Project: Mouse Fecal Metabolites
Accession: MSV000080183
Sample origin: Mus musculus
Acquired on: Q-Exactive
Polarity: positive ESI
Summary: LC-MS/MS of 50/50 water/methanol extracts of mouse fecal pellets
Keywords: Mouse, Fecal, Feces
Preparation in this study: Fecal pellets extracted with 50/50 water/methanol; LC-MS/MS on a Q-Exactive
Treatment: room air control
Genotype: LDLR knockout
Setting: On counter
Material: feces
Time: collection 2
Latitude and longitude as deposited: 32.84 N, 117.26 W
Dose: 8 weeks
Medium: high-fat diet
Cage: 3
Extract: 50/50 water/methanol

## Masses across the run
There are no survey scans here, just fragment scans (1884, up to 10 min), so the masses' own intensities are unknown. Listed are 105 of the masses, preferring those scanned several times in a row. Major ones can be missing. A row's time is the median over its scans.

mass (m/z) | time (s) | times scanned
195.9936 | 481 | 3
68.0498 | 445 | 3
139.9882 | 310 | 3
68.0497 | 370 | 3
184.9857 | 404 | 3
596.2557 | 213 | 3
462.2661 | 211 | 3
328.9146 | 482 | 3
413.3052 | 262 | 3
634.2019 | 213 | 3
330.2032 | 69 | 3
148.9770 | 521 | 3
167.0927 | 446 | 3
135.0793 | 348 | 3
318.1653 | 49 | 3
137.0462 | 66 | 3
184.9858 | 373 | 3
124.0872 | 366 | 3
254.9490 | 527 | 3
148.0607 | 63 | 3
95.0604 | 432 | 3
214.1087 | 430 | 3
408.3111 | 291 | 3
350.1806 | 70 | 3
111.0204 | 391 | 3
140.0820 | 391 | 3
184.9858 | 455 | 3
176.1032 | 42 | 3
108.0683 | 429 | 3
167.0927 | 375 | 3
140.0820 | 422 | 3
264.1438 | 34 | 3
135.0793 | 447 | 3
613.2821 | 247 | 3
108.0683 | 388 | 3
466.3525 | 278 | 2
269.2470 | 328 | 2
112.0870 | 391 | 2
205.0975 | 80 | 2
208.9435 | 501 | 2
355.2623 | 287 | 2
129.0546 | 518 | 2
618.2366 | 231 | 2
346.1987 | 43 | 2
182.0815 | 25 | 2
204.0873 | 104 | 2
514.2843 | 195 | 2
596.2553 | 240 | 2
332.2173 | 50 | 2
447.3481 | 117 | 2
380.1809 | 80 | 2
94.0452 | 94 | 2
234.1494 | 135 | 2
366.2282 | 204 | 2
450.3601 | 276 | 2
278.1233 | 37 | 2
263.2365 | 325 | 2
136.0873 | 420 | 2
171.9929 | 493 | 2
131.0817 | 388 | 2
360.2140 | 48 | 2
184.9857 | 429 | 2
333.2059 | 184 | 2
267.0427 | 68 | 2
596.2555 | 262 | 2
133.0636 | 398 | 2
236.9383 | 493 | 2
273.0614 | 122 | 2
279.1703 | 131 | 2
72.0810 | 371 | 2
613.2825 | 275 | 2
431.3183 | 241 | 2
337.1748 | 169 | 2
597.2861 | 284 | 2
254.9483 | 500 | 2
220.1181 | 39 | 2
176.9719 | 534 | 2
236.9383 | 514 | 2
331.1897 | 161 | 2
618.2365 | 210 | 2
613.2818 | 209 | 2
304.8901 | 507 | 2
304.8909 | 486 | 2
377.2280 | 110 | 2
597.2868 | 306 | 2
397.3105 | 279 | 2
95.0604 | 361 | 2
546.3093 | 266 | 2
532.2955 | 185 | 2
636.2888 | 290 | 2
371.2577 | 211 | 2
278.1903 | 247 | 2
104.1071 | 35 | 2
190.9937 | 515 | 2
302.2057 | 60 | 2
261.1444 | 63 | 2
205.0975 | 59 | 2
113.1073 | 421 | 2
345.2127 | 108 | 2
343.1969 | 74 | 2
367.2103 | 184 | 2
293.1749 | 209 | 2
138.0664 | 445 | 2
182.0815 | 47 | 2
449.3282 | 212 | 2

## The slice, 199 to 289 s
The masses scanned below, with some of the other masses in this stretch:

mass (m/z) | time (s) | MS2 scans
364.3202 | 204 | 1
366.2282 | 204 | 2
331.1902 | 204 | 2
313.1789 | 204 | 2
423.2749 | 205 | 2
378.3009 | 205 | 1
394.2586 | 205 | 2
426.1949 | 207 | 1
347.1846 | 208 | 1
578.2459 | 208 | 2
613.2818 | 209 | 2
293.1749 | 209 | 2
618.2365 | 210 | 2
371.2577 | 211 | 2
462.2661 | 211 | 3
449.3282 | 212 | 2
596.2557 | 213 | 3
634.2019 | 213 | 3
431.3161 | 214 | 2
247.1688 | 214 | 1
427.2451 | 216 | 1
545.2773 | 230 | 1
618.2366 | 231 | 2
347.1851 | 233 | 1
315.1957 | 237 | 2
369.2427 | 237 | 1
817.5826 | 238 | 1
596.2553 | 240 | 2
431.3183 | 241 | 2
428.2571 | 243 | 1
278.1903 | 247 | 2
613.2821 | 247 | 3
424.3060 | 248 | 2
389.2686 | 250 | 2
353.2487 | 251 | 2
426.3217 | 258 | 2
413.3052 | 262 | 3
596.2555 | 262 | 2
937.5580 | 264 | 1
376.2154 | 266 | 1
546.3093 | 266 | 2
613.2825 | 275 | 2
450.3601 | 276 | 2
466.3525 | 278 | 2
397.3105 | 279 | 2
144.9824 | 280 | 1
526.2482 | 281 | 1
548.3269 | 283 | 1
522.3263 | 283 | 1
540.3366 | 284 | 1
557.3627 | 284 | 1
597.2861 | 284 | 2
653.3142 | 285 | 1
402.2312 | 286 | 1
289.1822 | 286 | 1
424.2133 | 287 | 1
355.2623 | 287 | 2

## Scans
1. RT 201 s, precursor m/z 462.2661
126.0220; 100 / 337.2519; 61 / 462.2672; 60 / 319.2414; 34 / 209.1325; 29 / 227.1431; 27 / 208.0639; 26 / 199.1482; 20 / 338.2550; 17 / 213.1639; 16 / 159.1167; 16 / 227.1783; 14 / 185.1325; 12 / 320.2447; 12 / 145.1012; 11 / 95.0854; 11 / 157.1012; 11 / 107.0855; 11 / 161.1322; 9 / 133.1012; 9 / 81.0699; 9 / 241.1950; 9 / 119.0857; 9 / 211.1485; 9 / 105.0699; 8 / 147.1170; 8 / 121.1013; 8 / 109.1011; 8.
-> Assigned ions: 337.2519 C24H33O+, 319.2414 C24H31+, 227.1431 C16H19O+, 209.1325 C16H17+, 208.0639 C7H14NO4S+, 126.0220 C2H8NO3S+. Tentative composition C26H40NO4S+. May be an in-source fragment. Confidence 0.64.

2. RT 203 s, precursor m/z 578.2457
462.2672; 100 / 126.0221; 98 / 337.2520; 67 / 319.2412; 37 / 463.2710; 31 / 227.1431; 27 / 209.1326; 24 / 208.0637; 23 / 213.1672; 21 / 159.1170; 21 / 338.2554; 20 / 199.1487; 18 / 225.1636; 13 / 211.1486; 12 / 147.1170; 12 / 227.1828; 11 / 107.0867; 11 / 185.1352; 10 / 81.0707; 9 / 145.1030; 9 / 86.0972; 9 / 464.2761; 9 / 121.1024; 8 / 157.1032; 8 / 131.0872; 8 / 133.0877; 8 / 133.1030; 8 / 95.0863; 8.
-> Peaks explained: 462.2672 C22H40NO9+, 126.0221 C2H8NO3S+. Tentatively 3-Sulfocholyltaurine, CC(CCC(=O)NCCS(=O)(=O)O)C1CCC2C3C(O)CC4CC(OS(=O)(=O)O)CCC4(C)C3CC(O)C12C or a related isomer (C26H45NO10S2, [M+H-H2O]+). Confidence 0.52.
Structure candidates, most likely first:
- 3-Sulfocholyltaurine, CC(CCC(=O)NCCS(=O)(=O)O)C1CCC2C3C(O)CC4CC(OS(=O)(=O)O)CCC4(C)C3CC(O)C12C as [M+H-H2O]+ 20%
- CC(CCC(=O)NCCS(=O)(=O)O)C1CCC2C3C(OS(=O)(=O)O)CC4CC(O)CCC4(C)C3CC(O)C12C as [M+H-H2O]+ 7%
- CC(CCC(=O)NCCS(=O)(=O)O)C1CCC2C3C(O)C=C4CC(OS(=O)(=O)O)CCC4(C)C3CCC12C as [M+H]+ 6%
- none of these 67%

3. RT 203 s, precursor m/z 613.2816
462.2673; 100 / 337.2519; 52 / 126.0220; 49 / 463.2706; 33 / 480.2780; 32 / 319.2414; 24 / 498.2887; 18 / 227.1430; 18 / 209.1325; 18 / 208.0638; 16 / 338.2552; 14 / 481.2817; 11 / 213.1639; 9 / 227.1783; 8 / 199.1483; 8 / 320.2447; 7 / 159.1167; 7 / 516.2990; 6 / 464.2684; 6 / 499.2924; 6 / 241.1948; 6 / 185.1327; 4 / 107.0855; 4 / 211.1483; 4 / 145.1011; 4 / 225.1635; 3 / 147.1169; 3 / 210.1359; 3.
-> Comes out with scan 2, and the two masses fit one molecule, C26H45NO10S2, as [M+H-H2O]+ there and [M+NH4]+ here. Fragments: 462.2673 C22H40NO9+, 126.0220 C2H8NO3S+. Tentatively 3-Sulfocholyltaurine, CC(CCC(=O)NCCS(=O)(=O)O)C1CCC2C3C(O)CC4CC(OS(=O)(=O)O)CCC4(C)C3CC(O)C12C or a related isomer (C26H45NO10S2, [M+NH4]+). Confidence 0.52. Likely class: Steroids and steroid derivatives.
Structure candidates for C26H45NO10S2 [M+NH4]+, most likely first:
- 3-Sulfocholyltaurine, CC(CCC(=O)NCCS(=O)(=O)O)C1CCC2C3C(O)CC4CC(OS(=O)(=O)O)CCC4(C)C3CC(O)C12C 28%
- CC(CCC(=O)NCCS(=O)(=O)O)C1CCC2C3C(OS(=O)(=O)O)CC4CC(O)CCC4(C)C3CC(O)C12C 14%
- CC(CCC(=O)NCCS(=O)(=O)O)C1CCC2C3C(O)CC4CC(O)CCC4(C)C3CC(OS(=O)(=O)O)C12C (in silico) 3%
- none of these 55%

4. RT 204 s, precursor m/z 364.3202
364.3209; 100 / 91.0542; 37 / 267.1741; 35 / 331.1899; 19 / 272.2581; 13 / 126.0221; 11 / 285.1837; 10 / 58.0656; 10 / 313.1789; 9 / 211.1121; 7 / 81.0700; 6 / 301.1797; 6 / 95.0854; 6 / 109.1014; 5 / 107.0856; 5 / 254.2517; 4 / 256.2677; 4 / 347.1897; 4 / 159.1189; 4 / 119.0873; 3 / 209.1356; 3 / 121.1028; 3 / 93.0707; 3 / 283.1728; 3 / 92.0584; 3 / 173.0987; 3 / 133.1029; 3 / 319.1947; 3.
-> Assigned product ions: 272.2581 C16H34NO2+, 91.0542 C7H7+, 58.0656 C3H8N+. The ion is C23H42NO2+.

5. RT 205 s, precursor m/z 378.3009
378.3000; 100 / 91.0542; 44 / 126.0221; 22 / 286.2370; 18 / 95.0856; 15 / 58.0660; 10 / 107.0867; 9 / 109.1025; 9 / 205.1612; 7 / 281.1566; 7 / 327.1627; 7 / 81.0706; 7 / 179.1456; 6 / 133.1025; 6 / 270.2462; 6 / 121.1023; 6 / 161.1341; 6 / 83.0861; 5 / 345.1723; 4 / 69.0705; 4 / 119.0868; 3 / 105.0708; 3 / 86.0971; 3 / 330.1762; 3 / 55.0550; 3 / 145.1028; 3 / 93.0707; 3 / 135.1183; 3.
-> Tentative composition C23H40NO3+. This scan alone may not settle the call. Confidence 0.78.

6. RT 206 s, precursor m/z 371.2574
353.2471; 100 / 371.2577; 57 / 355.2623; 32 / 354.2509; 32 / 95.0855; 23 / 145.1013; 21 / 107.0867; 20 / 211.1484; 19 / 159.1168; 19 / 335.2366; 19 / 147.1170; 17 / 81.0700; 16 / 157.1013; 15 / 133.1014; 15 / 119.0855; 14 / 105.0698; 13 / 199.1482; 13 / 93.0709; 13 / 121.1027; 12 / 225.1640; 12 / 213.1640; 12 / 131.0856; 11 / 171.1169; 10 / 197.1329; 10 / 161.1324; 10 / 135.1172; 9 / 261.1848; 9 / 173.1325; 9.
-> Losses from the precursor: H2O to 353.2471, 2 H2O to 335.2366. Assigned product ions: 353.2471 C24H33O2+, 95.0855 C7H11+. C24H35O3+; most likely C24H38O5 as [M+H-2H2O]+. No structure assigned. Confidence 0.82. Likely class: Steroids and steroid derivatives.
Structure candidates for C24H38O5 [M+H-2H2O]+, most likely first:
- CC(CCC(=O)O)C1CCC2C3C(=CC(O)C12C)C1(C)CCC(O)CC1CC3O 12%
- none of these 88%

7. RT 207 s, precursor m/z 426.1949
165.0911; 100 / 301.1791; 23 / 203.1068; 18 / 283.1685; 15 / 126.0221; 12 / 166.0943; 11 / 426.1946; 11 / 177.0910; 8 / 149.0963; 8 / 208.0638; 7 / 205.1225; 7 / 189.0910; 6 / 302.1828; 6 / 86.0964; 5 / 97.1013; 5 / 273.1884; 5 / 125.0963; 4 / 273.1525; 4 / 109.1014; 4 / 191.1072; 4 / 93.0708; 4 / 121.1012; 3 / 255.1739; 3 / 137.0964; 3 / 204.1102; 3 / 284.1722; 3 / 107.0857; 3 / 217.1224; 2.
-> Fragments: 301.1791 C19H25O3+, 203.1068 C13H15O2+, 165.0911 C10H13O2+. C21H32NO6S+; most likely C21H31NO6S as [M+H]+. No structure assigned. Confidence 0.83.

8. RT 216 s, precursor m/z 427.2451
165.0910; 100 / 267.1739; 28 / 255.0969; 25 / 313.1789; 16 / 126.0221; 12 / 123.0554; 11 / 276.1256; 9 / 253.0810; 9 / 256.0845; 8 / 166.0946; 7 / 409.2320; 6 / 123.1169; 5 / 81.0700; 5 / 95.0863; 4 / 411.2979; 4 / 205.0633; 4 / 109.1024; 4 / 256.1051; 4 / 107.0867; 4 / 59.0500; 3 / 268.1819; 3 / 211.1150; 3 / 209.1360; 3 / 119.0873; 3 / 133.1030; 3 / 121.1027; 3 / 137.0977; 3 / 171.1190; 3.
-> Tentative composition C24H36NaO5+. This ion alone may not settle the call. Confidence 0.55.

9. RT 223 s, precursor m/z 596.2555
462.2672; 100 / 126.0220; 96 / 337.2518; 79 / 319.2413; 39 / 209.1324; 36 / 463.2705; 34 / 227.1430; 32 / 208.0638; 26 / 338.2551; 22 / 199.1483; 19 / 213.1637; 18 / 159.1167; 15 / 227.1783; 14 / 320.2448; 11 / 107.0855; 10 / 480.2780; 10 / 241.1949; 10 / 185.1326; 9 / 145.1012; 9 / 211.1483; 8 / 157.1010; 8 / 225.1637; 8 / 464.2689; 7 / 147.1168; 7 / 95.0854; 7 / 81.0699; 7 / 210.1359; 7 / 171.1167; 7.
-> This mass peaks at the same time as that of scan 2, and the two masses fit one molecule, C26H45NO10S2, as [M+H-H2O]+ there and [M+H]+ here. Assigned ions: 462.2672 C22H40NO9+, 337.2518 C24H33O+, 126.0220 C2H8NO3S+. Tentatively 3-Sulfocholyltaurine, CC(CCC(=O)NCCS(=O)(=O)O)C1CCC2C3C(O)CC4CC(OS(=O)(=O)O)CCC4(C)C3CC(O)C12C or a related isomer (C26H45NO10S2, [M+H]+). Confidence 0.52. Likely class: Steroids and steroid derivatives.
Structure candidates for C26H45NO10S2 [M+H]+, most likely first:
- 3-Sulfocholyltaurine, CC(CCC(=O)NCCS(=O)(=O)O)C1CCC2C3C(O)CC4CC(OS(=O)(=O)O)CCC4(C)C3CC(O)C12C 40%
- CC(CCC(=O)NCCS(=O)(=O)O)C1CCC2C3C(OS(=O)(=O)O)CC4CC(O)CCC4(C)C3CC(O)C12C 13%
- CC(CCC(=O)NCCS(=O)(=O)O)C1CCC2C3C(OS(=O)(=O)O)C(O)C4CC(O)CCC4(C)C3CCC12C 6%
- none of these 41%

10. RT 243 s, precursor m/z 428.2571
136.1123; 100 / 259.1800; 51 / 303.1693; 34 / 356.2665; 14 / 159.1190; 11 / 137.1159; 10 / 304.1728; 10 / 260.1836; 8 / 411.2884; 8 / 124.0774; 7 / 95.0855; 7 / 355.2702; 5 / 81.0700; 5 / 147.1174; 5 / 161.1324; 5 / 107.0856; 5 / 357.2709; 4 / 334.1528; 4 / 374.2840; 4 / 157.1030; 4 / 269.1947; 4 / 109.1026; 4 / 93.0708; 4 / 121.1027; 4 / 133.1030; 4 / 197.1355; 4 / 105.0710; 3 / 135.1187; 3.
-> Small ions: 147.1174 C11H15+, 136.1123 C9H14N+, 95.0855 C7H11+, 81.0700 C6H9+. No confident formula. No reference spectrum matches.

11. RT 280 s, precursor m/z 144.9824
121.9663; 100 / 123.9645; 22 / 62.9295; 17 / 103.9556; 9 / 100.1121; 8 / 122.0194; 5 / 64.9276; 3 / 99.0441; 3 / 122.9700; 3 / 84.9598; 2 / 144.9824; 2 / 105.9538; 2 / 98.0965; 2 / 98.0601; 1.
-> Reads as inorganic or metal-containing ion. Confidence 0.80.

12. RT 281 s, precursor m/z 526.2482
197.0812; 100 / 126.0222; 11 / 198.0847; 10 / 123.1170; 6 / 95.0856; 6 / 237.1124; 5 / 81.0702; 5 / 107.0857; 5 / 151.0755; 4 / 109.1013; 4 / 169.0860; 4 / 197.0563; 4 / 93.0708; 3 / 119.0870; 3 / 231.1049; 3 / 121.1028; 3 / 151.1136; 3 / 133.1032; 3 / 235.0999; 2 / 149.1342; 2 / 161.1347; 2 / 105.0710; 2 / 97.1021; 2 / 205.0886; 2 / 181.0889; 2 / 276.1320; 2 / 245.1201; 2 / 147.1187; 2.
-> Small ions: 123.1170 C9H15+, 95.0856 C7H11+. No confident formula. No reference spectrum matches.

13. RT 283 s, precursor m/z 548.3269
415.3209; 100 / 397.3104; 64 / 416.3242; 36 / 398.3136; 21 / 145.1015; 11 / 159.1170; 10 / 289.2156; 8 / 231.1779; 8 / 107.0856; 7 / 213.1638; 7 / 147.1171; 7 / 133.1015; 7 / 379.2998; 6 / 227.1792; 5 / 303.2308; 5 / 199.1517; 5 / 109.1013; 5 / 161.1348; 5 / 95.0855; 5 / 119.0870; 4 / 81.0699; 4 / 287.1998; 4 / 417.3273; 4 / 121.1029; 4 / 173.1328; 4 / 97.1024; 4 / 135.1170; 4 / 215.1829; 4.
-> Assigned product ions: 289.2156 C19H29O2+, 231.1779 C13H27OS+, 213.1638 C16H21+, 159.1170 C12H15+, 145.1015 C11H13+, 107.0856 C8H11+. C27H50NO8S+; most likely C27H46O8S as [M+NH4]+. No structure assigned.

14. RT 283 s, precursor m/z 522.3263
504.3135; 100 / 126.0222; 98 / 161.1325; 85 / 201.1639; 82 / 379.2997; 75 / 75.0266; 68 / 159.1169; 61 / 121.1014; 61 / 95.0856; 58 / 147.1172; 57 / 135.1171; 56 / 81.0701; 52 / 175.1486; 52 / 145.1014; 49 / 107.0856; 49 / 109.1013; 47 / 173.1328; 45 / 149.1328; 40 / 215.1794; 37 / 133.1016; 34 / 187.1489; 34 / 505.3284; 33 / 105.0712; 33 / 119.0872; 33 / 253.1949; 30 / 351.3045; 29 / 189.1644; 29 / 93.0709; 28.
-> Fragments: 504.3135 C29H46NO4S+, 126.0222 C2H8NO3S+. C29H48NO5S+; most likely C29H51NO7S as [M+H-2H2O]+. No structure assigned. Confidence 0.76. Likely class: Steroids and steroid derivatives.
Structure candidates for C29H51NO7S [M+H-2H2O]+, most likely first:
- CC(CCC(O)C(C)C(=O)NCCS(=O)(=O)O)C1CCC2C3C(O)CC4CC(O)CCC4(C)C3CCC12C (in silico) 11%
- none of these 89%

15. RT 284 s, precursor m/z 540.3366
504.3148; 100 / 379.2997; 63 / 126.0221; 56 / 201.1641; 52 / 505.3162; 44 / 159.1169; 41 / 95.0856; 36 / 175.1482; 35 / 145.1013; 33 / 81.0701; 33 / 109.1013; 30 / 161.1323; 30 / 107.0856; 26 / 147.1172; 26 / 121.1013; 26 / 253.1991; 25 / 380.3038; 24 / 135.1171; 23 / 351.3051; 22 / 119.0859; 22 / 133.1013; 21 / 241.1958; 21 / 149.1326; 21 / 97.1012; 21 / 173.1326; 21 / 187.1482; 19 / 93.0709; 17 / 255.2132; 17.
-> Appears at about the same time as scan 14, and the two masses fit one molecule, C29H51NO7S, as [M+H-2H2O]+ there and [M+H-H2O]+ here. That would make the ion C29H50NO6S+.

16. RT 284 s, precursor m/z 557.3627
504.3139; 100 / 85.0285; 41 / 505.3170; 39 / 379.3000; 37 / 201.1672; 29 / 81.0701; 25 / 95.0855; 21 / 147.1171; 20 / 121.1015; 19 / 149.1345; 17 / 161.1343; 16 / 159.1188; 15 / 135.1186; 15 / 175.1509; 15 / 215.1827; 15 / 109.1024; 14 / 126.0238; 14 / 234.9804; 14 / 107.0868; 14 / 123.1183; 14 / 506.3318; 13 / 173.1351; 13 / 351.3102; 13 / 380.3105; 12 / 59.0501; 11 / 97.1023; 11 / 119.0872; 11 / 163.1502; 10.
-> Assigned product ions: 504.3139 C29H46NO4S+, 201.1672 C12H25S+, 147.1171 C11H15+, 95.0855 C7H11+, 85.0285 C4H5O2+, 81.0701 C6H9+. C29H53N2O6S+; most likely C29H49NO6S as [M+NH4]+. No structure assigned. Confidence 0.79. Likely class: Steroids and steroid derivatives.

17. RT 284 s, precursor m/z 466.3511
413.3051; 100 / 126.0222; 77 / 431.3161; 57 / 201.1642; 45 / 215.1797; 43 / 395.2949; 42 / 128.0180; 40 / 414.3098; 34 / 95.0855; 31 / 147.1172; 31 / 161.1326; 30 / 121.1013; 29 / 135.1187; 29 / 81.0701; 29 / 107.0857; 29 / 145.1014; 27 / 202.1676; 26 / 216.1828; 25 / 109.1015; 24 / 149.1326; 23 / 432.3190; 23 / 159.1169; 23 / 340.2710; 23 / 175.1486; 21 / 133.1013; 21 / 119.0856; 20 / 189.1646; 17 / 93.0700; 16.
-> Losses from the precursor: H2O + NH3 to 431.3161. Fragments: 431.3161 C27H43O4+, 413.3051 C27H41O3+. Tentative composition C27H48NO5+. Confidence 0.69. Likely class: Steroids and steroid derivatives.

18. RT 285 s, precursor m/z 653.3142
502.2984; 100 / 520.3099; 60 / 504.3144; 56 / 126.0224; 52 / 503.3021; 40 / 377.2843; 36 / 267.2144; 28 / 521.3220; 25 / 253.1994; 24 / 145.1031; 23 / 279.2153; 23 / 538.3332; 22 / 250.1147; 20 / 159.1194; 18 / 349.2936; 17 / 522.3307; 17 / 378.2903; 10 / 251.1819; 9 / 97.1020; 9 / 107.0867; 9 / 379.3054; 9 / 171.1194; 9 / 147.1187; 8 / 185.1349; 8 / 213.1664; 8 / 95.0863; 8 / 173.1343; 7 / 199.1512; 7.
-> Small ions: 107.0867 C8H11+, 97.1020 C7H13+, 95.0863 C7H11+. No confident formula. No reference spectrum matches.

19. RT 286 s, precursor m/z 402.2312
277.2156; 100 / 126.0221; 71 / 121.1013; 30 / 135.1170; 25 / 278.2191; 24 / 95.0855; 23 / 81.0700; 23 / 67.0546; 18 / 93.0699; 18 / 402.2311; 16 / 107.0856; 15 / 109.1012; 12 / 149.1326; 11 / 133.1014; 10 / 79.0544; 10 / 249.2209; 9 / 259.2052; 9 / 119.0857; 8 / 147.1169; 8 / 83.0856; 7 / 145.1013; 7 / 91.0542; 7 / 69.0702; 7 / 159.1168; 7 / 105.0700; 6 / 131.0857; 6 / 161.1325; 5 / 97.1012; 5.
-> Fragment formulas: 277.2156 C18H29O2+, 135.1170 C10H15+, 126.0221 C2H8NO3S+, 121.1013 C9H13+, 95.0855 C7H11+, 81.0700 C6H9+. A weak lead: FA 18:3;O amide of taurine, C20H35NO5S, [M+H]+. Confidence 0.62.

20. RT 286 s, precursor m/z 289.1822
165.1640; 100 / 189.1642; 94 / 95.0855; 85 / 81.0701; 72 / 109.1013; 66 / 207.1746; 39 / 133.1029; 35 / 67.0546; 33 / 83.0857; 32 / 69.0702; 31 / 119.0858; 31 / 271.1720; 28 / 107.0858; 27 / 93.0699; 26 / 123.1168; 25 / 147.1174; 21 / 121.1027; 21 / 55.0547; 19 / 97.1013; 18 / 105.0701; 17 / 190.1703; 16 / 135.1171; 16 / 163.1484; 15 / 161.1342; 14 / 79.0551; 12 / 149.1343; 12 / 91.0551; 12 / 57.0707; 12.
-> Losses from the precursor: H2O to 271.1720. Small ions: 165.1640 C12H21+, 109.1013 C8H13+, 95.0855 C7H11+, 81.0701 C6H9+, 67.0546 C5H7+. Ranked ion formulas (unconfirmed): C15H29O3S+ 0.30. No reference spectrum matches.

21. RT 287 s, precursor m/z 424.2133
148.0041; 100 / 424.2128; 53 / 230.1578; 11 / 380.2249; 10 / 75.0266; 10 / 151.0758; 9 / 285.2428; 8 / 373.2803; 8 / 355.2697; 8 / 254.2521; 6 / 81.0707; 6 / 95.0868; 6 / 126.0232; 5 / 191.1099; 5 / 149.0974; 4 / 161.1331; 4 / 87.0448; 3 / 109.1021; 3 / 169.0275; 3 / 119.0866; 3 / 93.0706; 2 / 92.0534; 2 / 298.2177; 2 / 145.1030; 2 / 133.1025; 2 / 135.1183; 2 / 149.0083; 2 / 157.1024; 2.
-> Elutes with scan 19, and the two masses fit one molecule, C20H35NO5S, as [M+H]+ there and [M+Na]+ here. So this ion is probably C20H35NNaO5S+.

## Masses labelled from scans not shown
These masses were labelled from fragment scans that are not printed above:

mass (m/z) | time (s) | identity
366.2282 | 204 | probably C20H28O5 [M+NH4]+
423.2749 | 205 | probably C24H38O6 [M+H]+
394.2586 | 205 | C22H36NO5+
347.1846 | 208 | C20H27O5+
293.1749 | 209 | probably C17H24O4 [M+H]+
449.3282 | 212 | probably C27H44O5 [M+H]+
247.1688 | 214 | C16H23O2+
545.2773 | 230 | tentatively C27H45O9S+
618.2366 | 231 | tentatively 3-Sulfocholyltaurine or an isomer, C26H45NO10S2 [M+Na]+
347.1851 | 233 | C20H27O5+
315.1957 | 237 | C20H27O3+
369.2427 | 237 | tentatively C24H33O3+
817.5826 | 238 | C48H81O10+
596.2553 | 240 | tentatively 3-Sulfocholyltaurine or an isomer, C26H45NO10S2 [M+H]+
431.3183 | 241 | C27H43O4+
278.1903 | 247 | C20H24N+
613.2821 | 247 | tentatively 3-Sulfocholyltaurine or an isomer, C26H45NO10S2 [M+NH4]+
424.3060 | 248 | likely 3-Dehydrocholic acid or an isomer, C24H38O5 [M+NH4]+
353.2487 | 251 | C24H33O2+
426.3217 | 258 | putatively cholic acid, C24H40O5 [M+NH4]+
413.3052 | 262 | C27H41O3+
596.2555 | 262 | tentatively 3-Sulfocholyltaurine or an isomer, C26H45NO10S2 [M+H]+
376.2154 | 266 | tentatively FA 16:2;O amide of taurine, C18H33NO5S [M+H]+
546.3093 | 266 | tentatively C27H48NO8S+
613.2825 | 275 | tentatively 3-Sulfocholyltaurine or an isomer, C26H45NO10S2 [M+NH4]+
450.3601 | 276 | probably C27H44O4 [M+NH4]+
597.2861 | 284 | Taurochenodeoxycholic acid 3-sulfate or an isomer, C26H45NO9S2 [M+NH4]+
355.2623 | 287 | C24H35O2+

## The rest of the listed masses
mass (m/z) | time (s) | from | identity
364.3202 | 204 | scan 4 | probably C23H42NO2+
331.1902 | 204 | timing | probably [M+H-H2O]+ of the molecule that gives 366.2282 (C20H28O5)
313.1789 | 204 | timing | probably [M+H-2H2O]+ of the molecule that gives 366.2282 (C20H28O5)
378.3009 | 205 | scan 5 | tentatively C23H40NO3+
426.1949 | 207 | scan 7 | probably C21H31NO6S [M+H]+
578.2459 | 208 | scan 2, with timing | probably [M+H-H2O]+ of the molecule that gives 596.2557 (tentatively 3-Sulfocholyltaurine or an isomer)
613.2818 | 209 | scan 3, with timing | probably [M+NH4]+ of the molecule that gives 596.2557 (tentatively 3-Sulfocholyltaurine or an isomer)
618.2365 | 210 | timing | probably [M+Na]+ of the molecule that gives 596.2557 (tentatively 3-Sulfocholyltaurine or an isomer)
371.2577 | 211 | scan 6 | probably C24H38O5 [M+H-2H2O]+
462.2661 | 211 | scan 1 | tentatively C26H40NO4S+
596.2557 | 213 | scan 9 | tentatively 3-Sulfocholyltaurine or an isomer, C26H45NO10S2 [M+H]+
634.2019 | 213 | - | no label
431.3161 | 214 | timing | probably [M+H-H2O]+ of the molecule that gives 449.3282 (C27H44O5)
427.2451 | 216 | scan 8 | tentatively C24H36NaO5+
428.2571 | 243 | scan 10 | no label
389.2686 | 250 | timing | probably [M+H-H2O]+ of the molecule that gives 424.3060 (likely 3-Dehydrocholic acid or an isomer)
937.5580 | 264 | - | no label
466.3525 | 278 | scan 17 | tentatively C27H48NO5+
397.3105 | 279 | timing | probably [M+H-2H2O]+ of the molecule that gives 450.3601 (C27H44O4)
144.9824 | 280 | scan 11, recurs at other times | probably an inorganic or metal-containing ion (perhaps background, or a peak's tail)
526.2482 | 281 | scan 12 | no label
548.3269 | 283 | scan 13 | probably C27H46O8S [M+NH4]+
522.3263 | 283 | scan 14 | probably C29H51NO7S [M+H-2H2O]+
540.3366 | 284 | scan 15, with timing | probably [M+H]+ of the molecule that gives 557.3627 (C29H49NO6S)
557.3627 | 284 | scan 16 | probably C29H49NO6S [M+NH4]+
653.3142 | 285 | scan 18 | no label
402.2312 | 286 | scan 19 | tentatively FA 18:3;O amide of taurine, C20H35NO5S [M+H]+
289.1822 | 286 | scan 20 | no label
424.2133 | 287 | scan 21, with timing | probably [M+Na]+ of the molecule that gives 402.2312 (tentatively FA 18:3;O amide of taurine)

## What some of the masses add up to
- At 204 s, 3 masses probably come from one molecule, C20H28O5: 366.2282 [M+NH4]+, 331.1902 [M+H-H2O]+ and 313.1789 [M+H-2H2O]+.
- At 212 s, 2 masses probably come from one molecule, C27H44O5: 449.3282 [M+H]+ and 431.3161 [M+H-H2O]+.
- At 213 s, 4 masses probably come from one molecule, tentatively 3-Sulfocholyltaurine or an isomer (C26H45NO10S2): 596.2557 [M+H]+, 618.2365 [M+Na]+, 613.2818 [M+NH4]+ and 578.2459 [M+H-H2O]+.
- At 248 s, 2 masses probably come from one molecule, likely 3-Dehydrocholic acid or an isomer (C24H38O5): 424.3060 [M+NH4]+ and 389.2686 [M+H-H2O]+.
- At 276 s, 2 masses probably come from one molecule, C27H44O4: 450.3601 [M+NH4]+ and 397.3105 [M+H-2H2O]+.
- At 284 s, 2 masses probably come from one molecule, C29H49NO6S: 557.3627 [M+NH4]+ and 540.3366 [M+H]+.
- At 286 s, 2 masses probably come from one molecule, tentatively FA 18:3;O amide of taurine (C20H35NO5S): 402.2312 [M+H]+ and 424.2133 [M+Na]+.